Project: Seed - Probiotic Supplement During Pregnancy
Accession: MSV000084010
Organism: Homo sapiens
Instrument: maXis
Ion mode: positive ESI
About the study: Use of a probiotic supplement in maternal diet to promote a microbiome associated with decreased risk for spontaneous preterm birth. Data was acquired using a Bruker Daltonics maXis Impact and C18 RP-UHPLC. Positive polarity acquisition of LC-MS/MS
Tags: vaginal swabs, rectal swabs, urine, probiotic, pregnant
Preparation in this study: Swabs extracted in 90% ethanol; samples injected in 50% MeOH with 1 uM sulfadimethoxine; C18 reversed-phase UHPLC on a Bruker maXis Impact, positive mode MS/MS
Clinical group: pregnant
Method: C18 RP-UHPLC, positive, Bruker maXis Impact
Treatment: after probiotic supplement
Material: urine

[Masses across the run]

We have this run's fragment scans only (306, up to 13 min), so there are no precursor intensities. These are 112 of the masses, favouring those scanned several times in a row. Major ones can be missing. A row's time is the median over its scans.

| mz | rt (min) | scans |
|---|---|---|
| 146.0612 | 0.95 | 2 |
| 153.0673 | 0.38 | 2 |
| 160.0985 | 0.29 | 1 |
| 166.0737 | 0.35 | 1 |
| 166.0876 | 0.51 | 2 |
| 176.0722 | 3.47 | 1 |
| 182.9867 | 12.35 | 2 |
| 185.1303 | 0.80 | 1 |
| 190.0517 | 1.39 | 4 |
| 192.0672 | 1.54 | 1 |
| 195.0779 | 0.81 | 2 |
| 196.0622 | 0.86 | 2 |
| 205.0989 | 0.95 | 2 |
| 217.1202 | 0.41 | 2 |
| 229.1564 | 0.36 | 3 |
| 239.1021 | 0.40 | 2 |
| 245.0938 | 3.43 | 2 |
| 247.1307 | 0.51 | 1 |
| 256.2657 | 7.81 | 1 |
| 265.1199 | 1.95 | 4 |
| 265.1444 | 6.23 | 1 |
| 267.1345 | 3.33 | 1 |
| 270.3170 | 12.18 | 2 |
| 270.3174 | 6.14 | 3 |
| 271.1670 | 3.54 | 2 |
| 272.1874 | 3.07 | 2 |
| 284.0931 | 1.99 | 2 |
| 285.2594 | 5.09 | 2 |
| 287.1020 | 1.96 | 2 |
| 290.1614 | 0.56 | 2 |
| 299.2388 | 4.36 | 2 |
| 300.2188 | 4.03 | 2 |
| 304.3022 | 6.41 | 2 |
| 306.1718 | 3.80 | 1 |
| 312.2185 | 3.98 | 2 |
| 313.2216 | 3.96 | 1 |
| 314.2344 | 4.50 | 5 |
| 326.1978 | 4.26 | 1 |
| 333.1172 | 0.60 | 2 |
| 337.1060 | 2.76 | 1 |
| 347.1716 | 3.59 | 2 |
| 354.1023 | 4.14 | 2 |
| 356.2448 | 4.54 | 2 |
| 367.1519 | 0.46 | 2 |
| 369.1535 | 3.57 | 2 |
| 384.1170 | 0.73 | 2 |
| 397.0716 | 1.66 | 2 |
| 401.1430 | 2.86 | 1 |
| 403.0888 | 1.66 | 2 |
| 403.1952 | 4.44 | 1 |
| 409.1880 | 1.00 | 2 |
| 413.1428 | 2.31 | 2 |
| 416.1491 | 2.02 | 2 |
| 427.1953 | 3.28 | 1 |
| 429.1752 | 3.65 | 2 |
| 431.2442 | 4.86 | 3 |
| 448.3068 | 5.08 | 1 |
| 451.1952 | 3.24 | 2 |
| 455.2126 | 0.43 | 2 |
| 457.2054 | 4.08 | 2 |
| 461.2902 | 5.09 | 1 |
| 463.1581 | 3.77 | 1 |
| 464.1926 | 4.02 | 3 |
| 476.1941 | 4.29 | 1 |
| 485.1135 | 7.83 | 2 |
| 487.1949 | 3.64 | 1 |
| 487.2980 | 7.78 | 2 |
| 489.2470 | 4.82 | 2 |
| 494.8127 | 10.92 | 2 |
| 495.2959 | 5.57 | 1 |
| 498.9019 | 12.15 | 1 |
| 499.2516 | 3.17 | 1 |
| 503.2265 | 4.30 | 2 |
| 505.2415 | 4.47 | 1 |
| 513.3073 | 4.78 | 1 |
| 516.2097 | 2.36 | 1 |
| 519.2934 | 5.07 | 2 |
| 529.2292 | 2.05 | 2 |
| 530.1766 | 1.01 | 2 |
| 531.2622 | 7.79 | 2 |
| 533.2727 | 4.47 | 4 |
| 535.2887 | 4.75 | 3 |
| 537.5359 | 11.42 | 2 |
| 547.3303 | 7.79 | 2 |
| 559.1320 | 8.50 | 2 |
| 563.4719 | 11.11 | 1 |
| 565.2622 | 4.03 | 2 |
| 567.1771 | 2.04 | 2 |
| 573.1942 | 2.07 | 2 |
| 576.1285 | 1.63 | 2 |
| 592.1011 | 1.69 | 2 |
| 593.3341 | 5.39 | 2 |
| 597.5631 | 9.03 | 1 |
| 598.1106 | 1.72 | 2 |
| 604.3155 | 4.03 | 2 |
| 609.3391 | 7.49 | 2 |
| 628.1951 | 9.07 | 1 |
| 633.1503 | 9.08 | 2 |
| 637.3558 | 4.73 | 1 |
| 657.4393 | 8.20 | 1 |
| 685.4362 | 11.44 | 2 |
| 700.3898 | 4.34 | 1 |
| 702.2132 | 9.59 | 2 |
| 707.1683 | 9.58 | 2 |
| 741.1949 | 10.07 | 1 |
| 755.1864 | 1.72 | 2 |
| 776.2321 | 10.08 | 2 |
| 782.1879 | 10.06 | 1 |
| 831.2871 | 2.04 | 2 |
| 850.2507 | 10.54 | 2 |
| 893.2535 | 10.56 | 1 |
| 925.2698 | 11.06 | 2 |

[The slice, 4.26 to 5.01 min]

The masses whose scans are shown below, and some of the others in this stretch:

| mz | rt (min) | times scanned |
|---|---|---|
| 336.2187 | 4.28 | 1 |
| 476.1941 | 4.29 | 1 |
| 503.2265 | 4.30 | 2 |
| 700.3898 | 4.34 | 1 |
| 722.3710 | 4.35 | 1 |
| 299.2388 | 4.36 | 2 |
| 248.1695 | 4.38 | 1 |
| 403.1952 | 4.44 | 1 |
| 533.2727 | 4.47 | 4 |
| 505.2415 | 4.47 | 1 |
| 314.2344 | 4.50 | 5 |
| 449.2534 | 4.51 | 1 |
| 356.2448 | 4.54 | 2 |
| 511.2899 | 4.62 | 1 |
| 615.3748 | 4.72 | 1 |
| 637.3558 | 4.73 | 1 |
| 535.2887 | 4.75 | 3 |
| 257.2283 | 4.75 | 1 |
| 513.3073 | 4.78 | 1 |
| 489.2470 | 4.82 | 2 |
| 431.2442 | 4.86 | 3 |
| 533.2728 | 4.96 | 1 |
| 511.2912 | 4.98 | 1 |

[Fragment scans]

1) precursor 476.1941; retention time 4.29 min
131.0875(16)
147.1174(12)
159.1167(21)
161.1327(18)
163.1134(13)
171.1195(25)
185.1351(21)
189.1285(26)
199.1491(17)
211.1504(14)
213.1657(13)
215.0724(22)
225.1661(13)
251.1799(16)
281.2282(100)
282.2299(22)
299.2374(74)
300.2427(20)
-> Likely formula C24H29NO9 ([M+H]+, ion C24H30NO9+). This scan alone may not settle the call.
Assigned peaks: 281.2282 C21H29+; 251.1799 C19H23+; 225.1661 C17H21+; 215.0724 C13H11O3+; 213.1657 C16H21+; 211.1504 C16H19+; 199.1491 C15H19+; 189.1285 C13H17O+; 185.1351 C14H17+; 171.1195 C13H15+; 163.1134 C11H15O+; 161.1327 C12H17+; 159.1167 C12H15+; 147.1174 C11H15+; 131.0875 C10H11+

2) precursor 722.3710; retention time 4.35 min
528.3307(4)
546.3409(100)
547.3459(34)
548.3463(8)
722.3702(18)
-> Likely formula C35H57NO13 ([M+Na]+, ion C35H57NNaO13+). Another ion of the same compound would help confirm this.
Assigned peaks: 722.3702 C35H57NNaO13+ (precursor); 546.3409 C29H49NNaO7+

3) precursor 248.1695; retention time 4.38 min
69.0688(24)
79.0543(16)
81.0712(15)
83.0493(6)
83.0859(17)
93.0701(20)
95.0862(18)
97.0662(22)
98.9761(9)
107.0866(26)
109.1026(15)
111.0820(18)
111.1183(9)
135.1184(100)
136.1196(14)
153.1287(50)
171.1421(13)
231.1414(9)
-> Best ion formula, uncertain: C12H26NO2S+. Another ion of the same compound would help confirm this.
Assigned peaks: 231.1414 C12H23O2S+ loss of NH3; 153.1287 C10H17O+; 135.1184 C10H15+; 111.1183 C8H15+; 111.0820 C7H11O+; 109.1026 C8H13+; 107.0866 C8H11+; 97.0662 C6H9O+; 95.0862 C7H11+; 93.0701 C7H9+; 83.0859 C6H11+; 83.0493 C5H7O+; 81.0712 C6H9+; 79.0543 C6H7+; 69.0688 C5H9+

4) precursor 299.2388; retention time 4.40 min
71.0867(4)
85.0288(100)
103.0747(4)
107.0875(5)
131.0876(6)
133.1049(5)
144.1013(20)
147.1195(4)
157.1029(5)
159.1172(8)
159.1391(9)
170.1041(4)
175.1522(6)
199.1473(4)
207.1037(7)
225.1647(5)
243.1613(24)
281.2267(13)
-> The ion is C21H31O+. This scan alone may not settle the call. Much of the strong signal is not assigned to this ion.

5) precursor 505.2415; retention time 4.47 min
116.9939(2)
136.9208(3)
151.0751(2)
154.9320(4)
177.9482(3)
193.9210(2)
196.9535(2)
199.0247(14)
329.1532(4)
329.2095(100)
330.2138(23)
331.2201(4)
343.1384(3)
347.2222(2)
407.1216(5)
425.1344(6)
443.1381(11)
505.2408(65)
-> Likely formula C25H38O9 ([M+Na]+, ion C25H38NaO9+). This scan alone may not settle the call.
Possible structures for C25H38O9 [M+Na]+ (probability): 11-beta-hydroxyandrosterone-3-glucuronide, CC12CC(O)C3C(CCC4CC(OC5OC(C(=O)O)C(O)C(O)C5O)CCC43C)C1CCC2=O 0.33; CC12CCC3C(CCC4CC(OC5OC(C(=O)O)C(O)C(O)C5O)CC(O)C43C)C1CCC2=O 0.07; not listed 0.60
Assigned peaks: 505.2408 C25H38NaO9+ (precursor); 329.2095 C19H30NaO3+

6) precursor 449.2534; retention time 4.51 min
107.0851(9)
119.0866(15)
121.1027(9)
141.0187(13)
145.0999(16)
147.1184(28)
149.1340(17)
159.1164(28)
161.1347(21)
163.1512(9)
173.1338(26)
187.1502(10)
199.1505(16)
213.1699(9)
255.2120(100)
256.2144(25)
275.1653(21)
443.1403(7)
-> [M+H-H2O]+ of C25H38O8; a weak lead is Androsterone glucuronide, CC12CCC3C(CCC4CC(OC5OC(C(=O)O)C(O)C(O)C5O)CCC43C)C1CCC2=O or something close to it. Likely class: Steroids and steroid derivatives.
Assigned peaks: 275.1653 C17H23O3+; 255.2120 C19H27+; 199.1505 C15H19+; 187.1502 C14H19+; 173.1338 C13H17+; 161.1347 C12H17+; 159.1164 C12H15+; 149.1340 C11H17+; 147.1184 C11H15+; 141.0187 C6H5O4+; 121.1027 C9H13+; 119.0866 C9H11+; 107.0851 C8H11+

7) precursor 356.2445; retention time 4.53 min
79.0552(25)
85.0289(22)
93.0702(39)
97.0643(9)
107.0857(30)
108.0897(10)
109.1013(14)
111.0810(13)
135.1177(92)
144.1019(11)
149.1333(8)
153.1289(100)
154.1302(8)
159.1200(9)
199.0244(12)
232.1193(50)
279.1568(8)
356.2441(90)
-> Likely formula C19H33NO5 ([M+H]+, ion C19H34NO5+).
Assigned peaks: 356.2441 C19H34NO5+ (precursor); 232.1193 C10H18NO5+; 153.1289 C10H17O+; 149.1333 C11H17+; 144.1019 C7H14NO2+; 135.1177 C10H15+; 111.0810 C7H11O+; 109.1013 C8H13+; 107.0857 C8H11+; 97.0643 C6H9O+; 93.0702 C7H9+; 85.0289 C4H5O2+; 79.0552 C6H7+

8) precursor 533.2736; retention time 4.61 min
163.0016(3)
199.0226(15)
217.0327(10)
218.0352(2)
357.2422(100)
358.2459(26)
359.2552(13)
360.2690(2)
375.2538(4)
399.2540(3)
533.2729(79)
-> Likely formula C27H42O9 ([M+Na]+, ion C27H42NaO9+).
Possible structures for C27H42O9 [M+Na]+ (probability): 17alpha-hydroxypregnanolone glucuronide, CC(=O)C1(O)CCC2C3CCC4CC(OC5OC(C(=O)O)C(O)C(O)C5O)CCC4(C)C3CCC21C 0.08; CC12CCC(O)CC1CCC1C2CCC2(C)C(C(=O)COC3OC(C(=O)O)C(O)C(O)C3O)CCC12 0.06; not listed 0.86
Assigned peaks: 533.2729 C27H42NaO9+ (precursor); 359.2552 C21H36NaO3+; 357.2422 C21H34NaO3+; 217.0327 C6H10NaO7+; 199.0226 C6H8NaO6+

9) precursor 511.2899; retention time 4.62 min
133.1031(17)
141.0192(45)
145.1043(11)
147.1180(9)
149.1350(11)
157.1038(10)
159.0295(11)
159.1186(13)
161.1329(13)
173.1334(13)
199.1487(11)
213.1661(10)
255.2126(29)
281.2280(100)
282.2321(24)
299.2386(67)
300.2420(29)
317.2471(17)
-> Best ion formula, uncertain: C27H43O9+.
Assigned peaks: 317.2471 C21H33O2+; 299.2386 C21H31O+; 281.2280 C21H29+; 255.2126 C19H27+; 213.1661 C16H21+; 199.1487 C15H19+; 173.1334 C13H17+; 161.1329 C12H17+; 159.1186 C12H15+; 159.0295 C6H7O5+; 157.1038 C12H13+; 149.1350 C11H17+; 147.1180 C11H15+; 141.0192 C6H5O4+; 133.1031 C10H13+

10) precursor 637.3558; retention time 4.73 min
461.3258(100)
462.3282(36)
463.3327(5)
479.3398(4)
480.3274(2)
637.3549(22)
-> Best ion formula, uncertain: C32H54NaO11+. Another ion of the same compound would help confirm this.
Assigned peaks: 637.3549 C32H54NaO11+ (precursor); 461.3258 C26H46NaO5+

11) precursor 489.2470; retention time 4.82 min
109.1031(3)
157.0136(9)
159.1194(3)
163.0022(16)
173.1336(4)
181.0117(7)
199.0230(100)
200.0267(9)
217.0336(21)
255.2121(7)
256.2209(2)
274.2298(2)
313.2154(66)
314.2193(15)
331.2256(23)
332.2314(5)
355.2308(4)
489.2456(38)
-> Likely Androsterone glucuronide, CC12CCC3C(CCC4CC(OC5OC(C(=O)O)C(O)C(O)C5O)CCC43C)C1CCC2=O or a close isomer (C25H38O8, [M+Na]+). Likely class: Steroids and steroid derivatives.
Assigned peaks: 489.2456 C25H38NaO8+ (precursor); 355.2308 C23H31O3+; 331.2256 C19H32NaO3+; 313.2154 C19H30NaO2+; 199.0230 C6H8NaO6+; 181.0117 C6H6NaO5+

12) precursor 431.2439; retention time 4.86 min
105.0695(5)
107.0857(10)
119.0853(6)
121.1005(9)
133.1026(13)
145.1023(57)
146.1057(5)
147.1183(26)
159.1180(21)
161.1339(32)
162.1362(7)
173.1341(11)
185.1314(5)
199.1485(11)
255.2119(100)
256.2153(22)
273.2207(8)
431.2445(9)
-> Likely Androsterone glucuronide, CC12CCC3C(CCC4CC(OC5OC(C(=O)O)C(O)C(O)C5O)CCC43C)C1CCC2=O or a close isomer (C25H38O8, [M+H-2H2O]+).
Assigned peaks: 431.2445 C25H35O6+ (precursor); 273.2207 C19H29O+; 255.2119 C19H27+; 199.1485 C15H19+; 173.1341 C13H17+; 161.1339 C12H17+; 159.1180 C12H15+; 147.1183 C11H15+; 145.1023 C11H13+; 133.1026 C10H13+; 121.1005 C9H13+; 119.0853 C9H11+; 107.0857 C8H11+; 105.0695 C8H9+

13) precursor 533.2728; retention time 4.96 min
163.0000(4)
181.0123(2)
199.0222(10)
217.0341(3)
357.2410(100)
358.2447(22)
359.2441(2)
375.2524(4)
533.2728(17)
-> Likely formula C27H42O9 ([M+Na]+, ion C27H42NaO9+). Likely class: Steroids and steroid derivatives.
Possible structures for C27H42O9 [M+Na]+ (probability): 17alpha-hydroxypregnanolone glucuronide, CC(=O)C1(O)CCC2C3CCC4CC(OC5OC(C(=O)O)C(O)C(O)C5O)CCC4(C)C3CCC21C 0.08; CC12CCC(O)CC1CCC1C2CCC2(C)C(C(=O)COC3OC(C(=O)O)C(O)C(O)C3O)CCC12 0.06; not listed 0.86
Assigned peaks: 533.2728 C27H42NaO9+ (precursor); 357.2410 C21H34NaO3+; 199.0222 C6H8NaO6+; 163.0000 C6H4NaO4+

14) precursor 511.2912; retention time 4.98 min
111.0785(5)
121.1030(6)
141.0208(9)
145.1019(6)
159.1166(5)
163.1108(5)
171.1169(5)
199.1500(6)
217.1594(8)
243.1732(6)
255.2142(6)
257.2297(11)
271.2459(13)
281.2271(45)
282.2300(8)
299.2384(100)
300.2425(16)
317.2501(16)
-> Elutes with scan 13, and together they fit one molecule, C27H42O9, as [M+Na]+ there and [M+H]+ here. [M+H]+ of C27H42O9; a weak lead is 17alpha-hydroxypregnanolone glucuronide, CC(=O)C1(O)CCC2C3CCC4CC(OC5OC(C(=O)O)C(O)C(O)C5O)CCC4(C)C3CCC21C or something close to it.
Possible structures for C27H42O9 [M+H]+ (probability): 17alpha-hydroxypregnanolone glucuronide, CC(=O)C1(O)CCC2C3CCC4CC(OC5OC(C(=O)O)C(O)C(O)C5O)CCC4(C)C3CCC21C 0.40; CC12CCC(O)CC1CCC1C2CCC2(C)C(C(=O)COC3OC(C(=O)O)C(O)C(O)C3O)CCC12 0.06; not listed 0.54
Assigned peaks: 317.2501 C21H33O2+; 299.2384 C21H31O+; 281.2271 C21H29+; 271.2459 C20H31+; 257.2297 C19H29+; 255.2142 C19H27+; 217.1594 C15H21O+; 199.1500 C15H19+; 171.1169 C13H15+; 159.1166 C12H15+; 145.1019 C11H13+; 141.0208 C6H5O4+; 121.1030 C9H13+

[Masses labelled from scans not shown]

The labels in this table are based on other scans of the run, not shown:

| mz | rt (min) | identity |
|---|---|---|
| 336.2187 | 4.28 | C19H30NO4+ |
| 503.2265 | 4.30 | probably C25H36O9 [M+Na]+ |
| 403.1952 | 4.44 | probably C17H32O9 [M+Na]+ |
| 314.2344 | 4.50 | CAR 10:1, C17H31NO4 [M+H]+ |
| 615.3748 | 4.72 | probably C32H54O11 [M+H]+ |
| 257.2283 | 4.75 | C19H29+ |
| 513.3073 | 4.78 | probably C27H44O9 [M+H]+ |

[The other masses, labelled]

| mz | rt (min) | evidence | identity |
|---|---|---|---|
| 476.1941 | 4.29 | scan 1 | probably C24H29NO9 [M+H]+ |
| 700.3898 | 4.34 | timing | probably [M+H]+ of the molecule that gives 722.3710 (C35H57NO13) |
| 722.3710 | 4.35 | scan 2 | probably C35H57NO13 [M+Na]+ |
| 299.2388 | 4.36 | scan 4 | probably C21H31O+ (the spectrum may be mixed) |
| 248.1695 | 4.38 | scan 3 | tentatively C12H26NO2S+ |
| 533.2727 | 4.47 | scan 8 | probably C27H42O9 [M+Na]+ |
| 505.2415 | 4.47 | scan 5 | probably C25H38O9 [M+Na]+ |
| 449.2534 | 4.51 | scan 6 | tentatively Androsterone glucuronide or an isomer, C25H38O8 [M+H-H2O]+ |
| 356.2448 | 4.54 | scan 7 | probably C19H33NO5 [M+H]+ |
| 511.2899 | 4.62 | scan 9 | tentatively C27H43O9+ |
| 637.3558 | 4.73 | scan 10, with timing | probably [M+Na]+ of the molecule that gives 615.3748 (C32H54O11) |
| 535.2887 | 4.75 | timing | probably [M+Na]+ of the molecule that gives 513.3073 (C27H44O9) |
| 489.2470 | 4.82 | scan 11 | likely Androsterone glucuronide or an isomer, C25H38O8 [M+Na]+ |
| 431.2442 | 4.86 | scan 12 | likely Androsterone glucuronide or an isomer, C25H38O8 [M+H-2H2O]+ |
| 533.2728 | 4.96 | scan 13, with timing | probably [M+Na]+ of the molecule that gives 511.2912 (tentatively 17alpha-hydroxypregnanolone glucuronide or an isomer) |
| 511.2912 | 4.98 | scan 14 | tentatively 17alpha-hydroxypregnanolone glucuronide or an isomer, C27H42O9 [M+H]+ |

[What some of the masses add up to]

- At 4.35 min, 2 masses probably come from one molecule, C35H57NO13: 722.3710 [M+Na]+ and 700.3898 [M+H]+.
- At 4.72 min, 2 masses probably come from one molecule, C32H54O11: 615.3748 [M+H]+ and 637.3558 [M+Na]+.
- At 4.78 min, 2 masses probably come from one molecule, C27H44O9: 513.3073 [M+H]+ and 535.2887 [M+Na]+.
- At 4.98 min, 2 masses probably come from one molecule, tentatively 17alpha-hydroxypregnanolone glucuronide or an isomer (C27H42O9): 511.2912 [M+H]+ and 533.2728 [M+Na]+.